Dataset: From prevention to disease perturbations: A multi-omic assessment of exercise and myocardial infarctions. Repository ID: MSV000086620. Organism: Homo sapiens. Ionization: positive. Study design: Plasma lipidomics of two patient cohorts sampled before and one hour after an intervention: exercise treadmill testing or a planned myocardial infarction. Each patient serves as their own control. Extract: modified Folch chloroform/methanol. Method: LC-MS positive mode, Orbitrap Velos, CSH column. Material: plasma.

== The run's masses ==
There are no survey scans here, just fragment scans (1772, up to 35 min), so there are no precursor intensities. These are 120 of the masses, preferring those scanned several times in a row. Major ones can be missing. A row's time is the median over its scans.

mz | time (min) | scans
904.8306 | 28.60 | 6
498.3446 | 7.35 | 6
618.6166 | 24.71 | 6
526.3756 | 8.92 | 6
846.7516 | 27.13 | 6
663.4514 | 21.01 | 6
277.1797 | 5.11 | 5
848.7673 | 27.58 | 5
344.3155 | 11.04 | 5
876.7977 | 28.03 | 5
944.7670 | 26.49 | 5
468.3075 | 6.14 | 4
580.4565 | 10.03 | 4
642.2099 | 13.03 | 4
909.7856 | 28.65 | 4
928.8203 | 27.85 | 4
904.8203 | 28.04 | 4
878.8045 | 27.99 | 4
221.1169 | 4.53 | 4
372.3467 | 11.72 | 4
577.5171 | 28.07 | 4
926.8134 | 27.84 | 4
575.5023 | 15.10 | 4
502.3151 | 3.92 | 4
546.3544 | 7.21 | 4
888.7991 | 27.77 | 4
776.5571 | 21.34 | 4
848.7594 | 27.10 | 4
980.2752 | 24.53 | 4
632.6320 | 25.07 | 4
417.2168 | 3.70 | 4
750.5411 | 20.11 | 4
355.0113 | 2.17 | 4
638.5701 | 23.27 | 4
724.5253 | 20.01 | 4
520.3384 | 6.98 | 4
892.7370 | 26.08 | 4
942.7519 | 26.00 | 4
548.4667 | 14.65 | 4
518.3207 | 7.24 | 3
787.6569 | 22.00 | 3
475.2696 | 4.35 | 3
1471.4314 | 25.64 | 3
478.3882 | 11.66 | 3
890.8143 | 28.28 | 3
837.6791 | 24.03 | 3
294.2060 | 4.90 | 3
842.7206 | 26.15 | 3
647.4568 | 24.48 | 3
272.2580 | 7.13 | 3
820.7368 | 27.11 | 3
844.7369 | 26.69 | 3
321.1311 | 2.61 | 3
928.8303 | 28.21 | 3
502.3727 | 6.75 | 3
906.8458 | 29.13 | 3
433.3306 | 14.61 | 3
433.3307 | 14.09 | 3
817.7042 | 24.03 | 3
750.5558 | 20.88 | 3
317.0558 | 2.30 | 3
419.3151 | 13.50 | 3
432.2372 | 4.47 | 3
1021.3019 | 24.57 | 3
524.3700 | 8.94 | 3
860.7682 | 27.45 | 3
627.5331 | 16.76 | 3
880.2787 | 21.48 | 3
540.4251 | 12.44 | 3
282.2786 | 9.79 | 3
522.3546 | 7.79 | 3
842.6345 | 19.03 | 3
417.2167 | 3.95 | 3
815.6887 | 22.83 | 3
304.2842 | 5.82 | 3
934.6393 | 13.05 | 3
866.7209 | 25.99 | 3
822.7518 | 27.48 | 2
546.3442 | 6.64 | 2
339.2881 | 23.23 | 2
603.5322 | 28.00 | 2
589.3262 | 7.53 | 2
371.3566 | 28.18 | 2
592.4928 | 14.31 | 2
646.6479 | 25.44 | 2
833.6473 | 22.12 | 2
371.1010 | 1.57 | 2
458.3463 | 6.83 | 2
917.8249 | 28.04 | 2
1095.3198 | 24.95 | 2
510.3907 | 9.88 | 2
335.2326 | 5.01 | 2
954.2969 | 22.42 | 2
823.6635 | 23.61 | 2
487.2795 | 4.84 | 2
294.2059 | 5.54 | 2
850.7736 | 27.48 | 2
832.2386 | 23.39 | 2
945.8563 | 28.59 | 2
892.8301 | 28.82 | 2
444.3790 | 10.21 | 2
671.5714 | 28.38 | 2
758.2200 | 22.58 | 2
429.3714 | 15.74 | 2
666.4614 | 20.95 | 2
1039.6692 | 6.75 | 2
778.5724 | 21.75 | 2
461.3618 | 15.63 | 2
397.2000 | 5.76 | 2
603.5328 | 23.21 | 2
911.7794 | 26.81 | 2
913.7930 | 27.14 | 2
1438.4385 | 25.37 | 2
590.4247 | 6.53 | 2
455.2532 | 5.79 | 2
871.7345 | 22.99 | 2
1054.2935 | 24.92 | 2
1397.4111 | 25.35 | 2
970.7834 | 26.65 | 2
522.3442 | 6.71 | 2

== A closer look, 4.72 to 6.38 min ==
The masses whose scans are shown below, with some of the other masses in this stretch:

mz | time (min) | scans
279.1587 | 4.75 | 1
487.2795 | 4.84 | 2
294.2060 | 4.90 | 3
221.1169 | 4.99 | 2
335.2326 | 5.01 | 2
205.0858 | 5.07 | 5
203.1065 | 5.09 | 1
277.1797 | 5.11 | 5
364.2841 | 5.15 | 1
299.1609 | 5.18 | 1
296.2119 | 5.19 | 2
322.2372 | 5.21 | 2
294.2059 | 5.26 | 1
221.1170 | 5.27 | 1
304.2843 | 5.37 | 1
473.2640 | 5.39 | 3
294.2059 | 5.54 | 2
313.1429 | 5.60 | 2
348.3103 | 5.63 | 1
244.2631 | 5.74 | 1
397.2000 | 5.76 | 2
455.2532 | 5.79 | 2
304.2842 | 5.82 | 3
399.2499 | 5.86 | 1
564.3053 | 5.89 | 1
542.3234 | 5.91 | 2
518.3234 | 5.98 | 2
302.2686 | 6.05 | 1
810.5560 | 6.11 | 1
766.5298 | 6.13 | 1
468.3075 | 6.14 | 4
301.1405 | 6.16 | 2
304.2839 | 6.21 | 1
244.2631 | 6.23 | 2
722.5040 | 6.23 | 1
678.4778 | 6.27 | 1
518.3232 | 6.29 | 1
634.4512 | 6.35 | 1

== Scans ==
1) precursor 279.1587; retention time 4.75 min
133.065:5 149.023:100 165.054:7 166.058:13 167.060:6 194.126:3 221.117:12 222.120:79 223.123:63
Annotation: Ion C16H23O4+, likely [M+H]+ of C16H22O4; structure open.

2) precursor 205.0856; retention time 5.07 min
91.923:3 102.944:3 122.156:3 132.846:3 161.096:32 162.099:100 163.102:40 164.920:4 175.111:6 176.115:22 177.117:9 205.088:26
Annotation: Best ion formula, uncertain: C12H13O3+. A better scan would help confirm this.

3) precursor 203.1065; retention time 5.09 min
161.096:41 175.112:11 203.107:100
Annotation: Ion formula C13H15O2+; adduct and structure open.
Peak formulas, by exact mass: 203.107 precursor | 175.112 C12H15O+ loss of CO | 161.096 C11H13O+ loss of C2H2O

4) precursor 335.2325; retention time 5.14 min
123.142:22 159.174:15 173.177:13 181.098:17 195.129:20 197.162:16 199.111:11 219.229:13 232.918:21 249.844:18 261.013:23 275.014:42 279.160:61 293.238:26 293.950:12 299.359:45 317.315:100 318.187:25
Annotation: Best ion formula, uncertain: C19H31N2O3+. A better scan would help confirm this. Some main peaks are unassigned, so the spectrum may be mixed.

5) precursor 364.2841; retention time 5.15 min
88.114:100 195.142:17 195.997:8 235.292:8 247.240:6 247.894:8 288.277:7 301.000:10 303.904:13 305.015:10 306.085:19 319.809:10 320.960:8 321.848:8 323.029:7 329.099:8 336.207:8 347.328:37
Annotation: Best ion formula, uncertain: C22H38NO3+. Some main peaks are unassigned, so the spectrum may be mixed.

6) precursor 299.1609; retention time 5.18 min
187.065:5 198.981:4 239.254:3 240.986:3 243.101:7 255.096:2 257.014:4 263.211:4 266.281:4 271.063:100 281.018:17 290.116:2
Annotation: Ion formula C17H24NaO3+; adduct and structure open. This ion alone may not settle the call. Some main peaks are unassigned, so the spectrum may be mixed.

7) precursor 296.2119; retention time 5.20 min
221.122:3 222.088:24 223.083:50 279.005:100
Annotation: Best ion formula, uncertain: C17H28NO3+. The selected precursor is its M+2 isotope peak.

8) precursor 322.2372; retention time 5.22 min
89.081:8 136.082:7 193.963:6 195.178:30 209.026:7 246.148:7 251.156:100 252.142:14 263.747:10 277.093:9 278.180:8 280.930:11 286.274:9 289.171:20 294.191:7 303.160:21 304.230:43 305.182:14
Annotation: Best ion formula, uncertain: C19H32NO3+. Some main peaks are unassigned, so the spectrum may be mixed.

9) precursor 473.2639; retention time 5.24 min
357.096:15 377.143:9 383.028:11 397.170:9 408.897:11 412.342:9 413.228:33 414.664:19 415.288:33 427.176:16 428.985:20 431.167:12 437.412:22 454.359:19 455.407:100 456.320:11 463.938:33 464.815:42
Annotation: Best ion formula, uncertain: C26H37N2O6+. A better scan would help confirm this. Some main peaks are unassigned, so the spectrum may be mixed.

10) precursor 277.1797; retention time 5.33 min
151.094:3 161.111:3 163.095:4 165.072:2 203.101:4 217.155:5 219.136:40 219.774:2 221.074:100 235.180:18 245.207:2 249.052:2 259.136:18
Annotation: Ion formula C17H25O3+; adduct and structure open. A better scan would help confirm this. Some main peaks are unassigned, so the spectrum may be mixed.

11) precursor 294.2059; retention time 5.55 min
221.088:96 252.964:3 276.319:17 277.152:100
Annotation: Best ion formula, uncertain: C17H28NO3+. A better scan would help confirm this. Some main peaks are unassigned, so the spectrum may be mixed.

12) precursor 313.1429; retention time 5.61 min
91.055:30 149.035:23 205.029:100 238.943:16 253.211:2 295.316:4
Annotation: Ion formula C19H21O4+; adduct and structure open. A better scan would help confirm this. Some main peaks are unassigned, so the spectrum may be mixed.

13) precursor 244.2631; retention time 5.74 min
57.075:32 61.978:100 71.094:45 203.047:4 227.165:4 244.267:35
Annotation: Best ion formula, uncertain: C15H34NO+. Some main peaks are unassigned, so the spectrum may be mixed.

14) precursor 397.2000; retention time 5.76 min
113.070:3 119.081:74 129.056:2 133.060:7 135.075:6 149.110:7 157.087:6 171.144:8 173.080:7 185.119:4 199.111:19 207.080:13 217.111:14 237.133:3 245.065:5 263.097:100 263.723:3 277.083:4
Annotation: Ion formula C24H29O5+; adduct and structure open. A better scan would help confirm this. Some main peaks are unassigned, so the spectrum may be mixed.

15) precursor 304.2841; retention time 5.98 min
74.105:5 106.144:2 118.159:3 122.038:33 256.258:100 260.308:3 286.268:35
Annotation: Best ion formula, uncertain: C17H38NO3+. A better scan would help confirm this. Some main peaks are unassigned, so the spectrum may be mixed.

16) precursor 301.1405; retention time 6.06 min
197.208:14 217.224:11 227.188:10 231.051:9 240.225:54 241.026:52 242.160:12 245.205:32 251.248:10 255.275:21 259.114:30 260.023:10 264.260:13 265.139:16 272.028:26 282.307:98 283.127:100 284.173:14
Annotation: Best ion formula, uncertain: C16H22NaO4+. A better scan would help confirm this.

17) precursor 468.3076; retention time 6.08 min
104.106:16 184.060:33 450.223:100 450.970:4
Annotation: Best ion formula, uncertain: C22H47NO7P+. Some main peaks are unassigned, so the spectrum may be mixed.

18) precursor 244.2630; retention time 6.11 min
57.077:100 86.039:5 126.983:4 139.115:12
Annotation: Ion formula C15H34NO+; adduct and structure open. Some main peaks are unassigned, so the spectrum may be mixed.

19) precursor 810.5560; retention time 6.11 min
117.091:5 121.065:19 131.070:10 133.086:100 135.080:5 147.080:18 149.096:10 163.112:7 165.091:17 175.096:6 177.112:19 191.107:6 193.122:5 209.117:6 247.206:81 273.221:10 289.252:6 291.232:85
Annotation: [M+NH4]+ of C41H76O14; a weak lead is CCCCCCCCCc1ccc(OCCOCCOCCOCCOCCOCCOCCOCCOCCOCCOCCOCCOCCO)cc1 or something close to it. Class: Phenol ethers.
Peak formulas, by exact mass: 291.232 C19H31O2+ | 289.252 C20H33O+ | 273.221 C19H29O+ | 247.206 C17H27O+ | 209.117 C12H17O3+ | 193.122 C12H17O2+ | 191.107 C12H15O2+ | 177.112 C8H17O4+ | 175.096 C8H15O4+ | 165.091 C10H13O2+ | 163.112 C11H15O+ | 149.096 C10H13O+ | 147.080 C10H11O+ | 135.080 C9H11O+ | 133.086 C6H13O3+ | 131.070 C6H11O3+ | 121.065 C8H9O+ | 117.091 C6H13O2+
Structure candidates for C41H76O14 [M+NH4]+, most likely first: 0.38 CCCCCCCCCc1ccc(OCCOCCOCCOCCOCCOCCOCCOCCOCCOCCOCCOCCOCCO)cc1 | 0.06 CCC(C)CCC(CC)c1ccc(OCCOCCOCCOCCOCCOCCOCCOCCOCCOCCOCCOCCOCCO)cc1 | 0.05 CCCCCCC(C)(C)c1ccc(OCCOCCOCCOCCOCCOCCOCCOCCOCCOCCOCCOCCOCCO)cc1 | 0.04 CCCCCC(C)(CC)c1ccc(OCCOCCOCCOCCOCCOCCOCCOCCOCCOCCOCCOCCOCCO)cc1 | 0.47 something else

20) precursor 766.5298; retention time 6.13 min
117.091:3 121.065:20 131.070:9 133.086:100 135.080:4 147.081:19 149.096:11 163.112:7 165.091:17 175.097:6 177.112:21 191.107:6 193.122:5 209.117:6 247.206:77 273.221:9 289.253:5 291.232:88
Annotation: [M+NH4]+ of C39H72O13; a weak lead is CCCCCCCCCc1ccc(OCCOCCOCCOCCOCCOCCOCCOCCOCCOCCOCCOCCO)cc1 or something close to it. Class: Phenol ethers.
Peak formulas, by exact mass: 291.232 C19H31O2+ | 289.253 C20H33O+ | 273.221 C19H29O+ | 247.206 C17H27O+ | 209.117 C12H17O3+ | 193.122 C12H17O2+ | 191.107 C12H15O2+ | 177.112 C8H17O4+ | 175.097 C8H15O4+ | 165.091 C10H13O2+ | 163.112 C11H15O+ | 149.096 C10H13O+ | 147.081 C10H11O+ | 133.086 C6H13O3+ | 131.070 C6H11O3+ | 121.065 C8H9O+
Structure candidates for C39H72O13 [M+NH4]+, most likely first: 0.36 CCCCCCCCCc1ccc(OCCOCCOCCOCCOCCOCCOCCOCCOCCOCCOCCOCCO)cc1 | 0.04 CCC(C)CCC(CC)c1ccc(OCCOCCOCCOCCOCCOCCOCCOCCOCCOCCOCCOCCO)cc1 | 0.03 CCCCCCC(C)(C)c1ccc(OCCOCCOCCOCCOCCOCCOCCOCCOCCOCCOCCOCCO)cc1 | 0.57 something else

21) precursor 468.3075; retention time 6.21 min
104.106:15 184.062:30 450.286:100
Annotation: Best ion formula, uncertain: C22H47NO7P+. Some main peaks are unassigned, so the spectrum may be mixed.

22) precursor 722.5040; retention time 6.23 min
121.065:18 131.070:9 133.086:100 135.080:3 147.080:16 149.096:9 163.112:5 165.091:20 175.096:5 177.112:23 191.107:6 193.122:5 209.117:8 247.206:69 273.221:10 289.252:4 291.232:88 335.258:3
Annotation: [M+NH4]+ of C37H68O12; a weak lead is CCCCCCCCCc1ccc(OCCOCCOCCOCCOCCOCCOCCOCCOCCOCCOCCO)cc1 or something close to it. Class: Phenol ethers.
Peak formulas, by exact mass: 291.232 C19H31O2+ | 273.221 C19H29O+ | 247.206 C17H27O+ | 209.117 C12H17O3+ | 193.122 C12H17O2+ | 191.107 C12H15O2+ | 177.112 C8H17O4+ | 175.096 C8H15O4+ | 165.091 C10H13O2+ | 163.112 C11H15O+ | 149.096 C10H13O+ | 147.080 C10H11O+ | 133.086 C6H13O3+ | 131.070 C6H11O3+ | 121.065 C8H9O+
Structure candidates for C37H68O12 [M+NH4]+, most likely first: 0.39 CCCCCCCCCc1ccc(OCCOCCOCCOCCOCCOCCOCCOCCOCCOCCOCCO)cc1 | 0.05 CCCCCCC(C)(C)c1ccc(OCCOCCOCCOCCOCCOCCOCCOCCOCCOCCOCCO)cc1 | 0.05 CCC(C)CCC(CC)c1ccc(OCCOCCOCCOCCOCCOCCOCCOCCOCCOCCOCCO)cc1 | 0.04 CCCCCC(C)(CC)c1ccc(OCCOCCOCCOCCOCCOCCOCCOCCOCCOCCOCCO)cc1 | 0.47 something else

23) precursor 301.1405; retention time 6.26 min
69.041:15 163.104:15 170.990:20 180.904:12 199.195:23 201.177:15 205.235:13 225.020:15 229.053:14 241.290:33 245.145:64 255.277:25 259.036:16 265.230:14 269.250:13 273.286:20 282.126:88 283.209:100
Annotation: Ion formula C16H22NaO4+; adduct and structure open. This ion alone may not settle the call.

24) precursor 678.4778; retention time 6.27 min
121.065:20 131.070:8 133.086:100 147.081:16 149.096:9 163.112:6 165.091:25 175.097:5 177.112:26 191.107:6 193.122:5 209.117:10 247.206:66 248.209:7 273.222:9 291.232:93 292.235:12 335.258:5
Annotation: [M+NH4]+ of C35H64O11; a weak lead is CCCCCCCCCc1ccc(OCCOCCOCCOCCOCCOCCOCCOCCOCCOCCO)cc1 or something close to it. Class: Phenol ethers.
Peak formulas, by exact mass: 335.258 C21H35O3+ | 291.232 C19H31O2+ | 273.222 C19H29O+ | 247.206 C17H27O+ | 209.117 C12H17O3+ | 193.122 C12H17O2+ | 191.107 C12H15O2+ | 177.112 C8H17O4+ | 175.097 C8H15O4+ | 165.091 C10H13O2+ | 163.112 C11H15O+ | 149.096 C10H13O+ | 147.081 C10H11O+ | 133.086 C6H13O3+ | 131.070 C6H11O3+ | 121.065 C8H9O+
Structure candidates for C35H64O11 [M+NH4]+, most likely first: 0.34 CCCCCCCCCc1ccc(OCCOCCOCCOCCOCCOCCOCCOCCOCCOCCO)cc1 | 0.06 CC(C)CC(C)CC(C)c1ccc(OCCOCCOCCOCCOCCOCCOCCOCCOCCOCCO)cc1 | 0.06 CCC(C)CCC(CC)c1ccc(OCCOCCOCCOCCOCCOCCOCCOCCOCCOCCO)cc1 | 0.04 CCCCCCC(C)(C)c1ccc(OCCOCCOCCOCCOCCOCCOCCOCCOCCOCCO)cc1 | 0.03 CC(C)CCCCCCc1ccc(OCCOCCOCCOCCOCCOCCOCCOCCOCCOCCO)cc1 | 0.47 something else

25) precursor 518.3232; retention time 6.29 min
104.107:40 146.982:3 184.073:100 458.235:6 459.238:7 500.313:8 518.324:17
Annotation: Ion C26H49NO7P+, likely [M+H]+ of C26H48NO7P; structure open. Class: Glycerophospholipids.
Peak formulas, by exact mass: 518.324 precursor | 500.313 C26H47NO6P+ loss of H2O | 184.073 C5H15NO4P+ | 104.107 C5H14NO+

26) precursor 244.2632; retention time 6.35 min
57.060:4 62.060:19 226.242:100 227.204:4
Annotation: Best ion formula, uncertain: C15H34NO+. Some main peaks are unassigned, so the spectrum may be mixed.

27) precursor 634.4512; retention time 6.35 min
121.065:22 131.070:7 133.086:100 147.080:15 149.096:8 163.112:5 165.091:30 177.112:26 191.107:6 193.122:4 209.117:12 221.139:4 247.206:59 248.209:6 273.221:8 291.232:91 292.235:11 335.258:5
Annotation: [M+NH4]+ of C33H60O10; best candidate, uncertain: Nonoxynol-9, CCCCCCCCCc1ccc(OCCOCCOCCOCCOCCOCCOCCOCCOCCO)cc1. Class: Phenol ethers.
Peak formulas, by exact mass: 335.258 C21H35O3+ | 291.232 C19H31O2+ | 273.221 C19H29O+ | 247.206 C17H27O+ | 221.139 C10H21O5+ | 209.117 C12H17O3+ | 193.122 C12H17O2+ | 191.107 C12H15O2+ | 177.112 C8H17O4+ | 165.091 C10H13O2+ | 163.112 C11H15O+ | 149.096 C10H13O+ | 147.080 C10H11O+ | 133.086 C6H13O3+ | 131.070 C6H11O3+ | 121.065 C8H9O+
Structure candidates for C33H60O10 [M+NH4]+, most likely first: 0.53 Nonoxynol-9, CCCCCCCCCc1ccc(OCCOCCOCCOCCOCCOCCOCCOCCOCCO)cc1 | 0.07 CCC(C)CCC(CC)c1ccc(OCCOCCOCCOCCOCCOCCOCCOCCOCCO)cc1 | 0.06 CCC(C)CC(C)(CC)c1ccc(OCCOCCOCCOCCOCCOCCOCCOCCOCCO)cc1 | 0.05 CCCCCCC(C)(C)c1ccc(OCCOCCOCCOCCOCCOCCOCCOCCOCCO)cc1 | 0.29 something else

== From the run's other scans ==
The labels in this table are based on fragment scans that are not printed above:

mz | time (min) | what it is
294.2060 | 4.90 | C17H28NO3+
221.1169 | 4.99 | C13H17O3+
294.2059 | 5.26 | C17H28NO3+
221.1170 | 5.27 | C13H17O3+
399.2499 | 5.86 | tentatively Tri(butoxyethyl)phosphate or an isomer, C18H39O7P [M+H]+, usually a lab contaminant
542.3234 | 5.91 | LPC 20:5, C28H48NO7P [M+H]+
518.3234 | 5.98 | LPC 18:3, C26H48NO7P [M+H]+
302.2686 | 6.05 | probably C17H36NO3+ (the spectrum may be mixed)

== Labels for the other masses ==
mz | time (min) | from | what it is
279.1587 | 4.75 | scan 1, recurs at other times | probably C16H22O4 [M+H]+ (perhaps background, or a peak's tail)
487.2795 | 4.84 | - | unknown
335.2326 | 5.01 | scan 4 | tentatively C19H31N2O3+ (the spectrum may be mixed)
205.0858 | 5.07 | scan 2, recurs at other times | tentatively C12H13O3+ (perhaps background, or a peak's tail)
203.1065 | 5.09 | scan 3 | C13H15O2+
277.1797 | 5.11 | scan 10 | probably C17H25O3+ (the spectrum may be mixed)
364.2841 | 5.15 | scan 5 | tentatively C22H38NO3+ (the spectrum may be mixed)
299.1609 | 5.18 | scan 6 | probably C17H24NaO3+ (the spectrum may be mixed)
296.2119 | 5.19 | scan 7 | perhaps an isotope peak of C17H28NO3+
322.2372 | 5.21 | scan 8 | tentatively C19H32NO3+ (the spectrum may be mixed)
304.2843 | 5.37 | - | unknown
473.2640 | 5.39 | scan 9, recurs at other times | tentatively C26H37N2O6+ (the spectrum may be mixed) (perhaps background, or a peak's tail)
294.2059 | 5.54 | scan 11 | tentatively C17H28NO3+ (the spectrum may be mixed)
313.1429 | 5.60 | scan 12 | probably C19H21O4+ (the spectrum may be mixed)
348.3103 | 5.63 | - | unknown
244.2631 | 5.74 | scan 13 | tentatively C15H34NO+ (the spectrum may be mixed)
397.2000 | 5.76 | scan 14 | probably C24H29O5+ (the spectrum may be mixed)
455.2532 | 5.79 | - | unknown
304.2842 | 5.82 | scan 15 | tentatively C17H38NO3+ (the spectrum may be mixed)
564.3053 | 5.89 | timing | probably [M+Na]+ of the molecule that gives 542.3234 (LPC 20:5)
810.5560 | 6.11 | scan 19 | tentatively CCCCCCCCCc1ccc(OCCOCCOCCOCCOCCOCCOCCOCCOCCOCCOCCOCCOCCO)cc1 or an isomer, C41H76O14 [M+NH4]+, usually a lab contaminant
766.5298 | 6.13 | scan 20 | tentatively CCCCCCCCCc1ccc(OCCOCCOCCOCCOCCOCCOCCOCCOCCOCCOCCOCCO)cc1 or an isomer, C39H72O13 [M+NH4]+, usually a lab contaminant
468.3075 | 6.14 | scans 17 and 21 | tentatively C22H47NO7P+ (the spectrum may be mixed)
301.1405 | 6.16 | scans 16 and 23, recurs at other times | tentatively C16H22NaO4+ (perhaps background, or a peak's tail)
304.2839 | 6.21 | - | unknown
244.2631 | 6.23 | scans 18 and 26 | probably C15H34NO+ (the spectrum may be mixed)
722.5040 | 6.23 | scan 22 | tentatively CCCCCCCCCc1ccc(OCCOCCOCCOCCOCCOCCOCCOCCOCCOCCOCCO)cc1 or an isomer, C37H68O12 [M+NH4]+, usually a lab contaminant
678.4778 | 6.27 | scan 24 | tentatively CCCCCCCCCc1ccc(OCCOCCOCCOCCOCCOCCOCCOCCOCCOCCO)cc1 or an isomer, C35H64O11 [M+NH4]+, usually a lab contaminant
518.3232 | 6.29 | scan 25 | probably C26H48NO7P [M+H]+
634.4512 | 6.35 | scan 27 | tentatively Nonoxynol-9, C33H60O10 [M+NH4]+, usually a lab contaminant

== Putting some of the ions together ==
- At 5.91 min, 2 masses probably come from one molecule, LPC 20:5 (C28H48NO7P): 542.3234 [M+H]+ and 564.3053 [M+Na]+.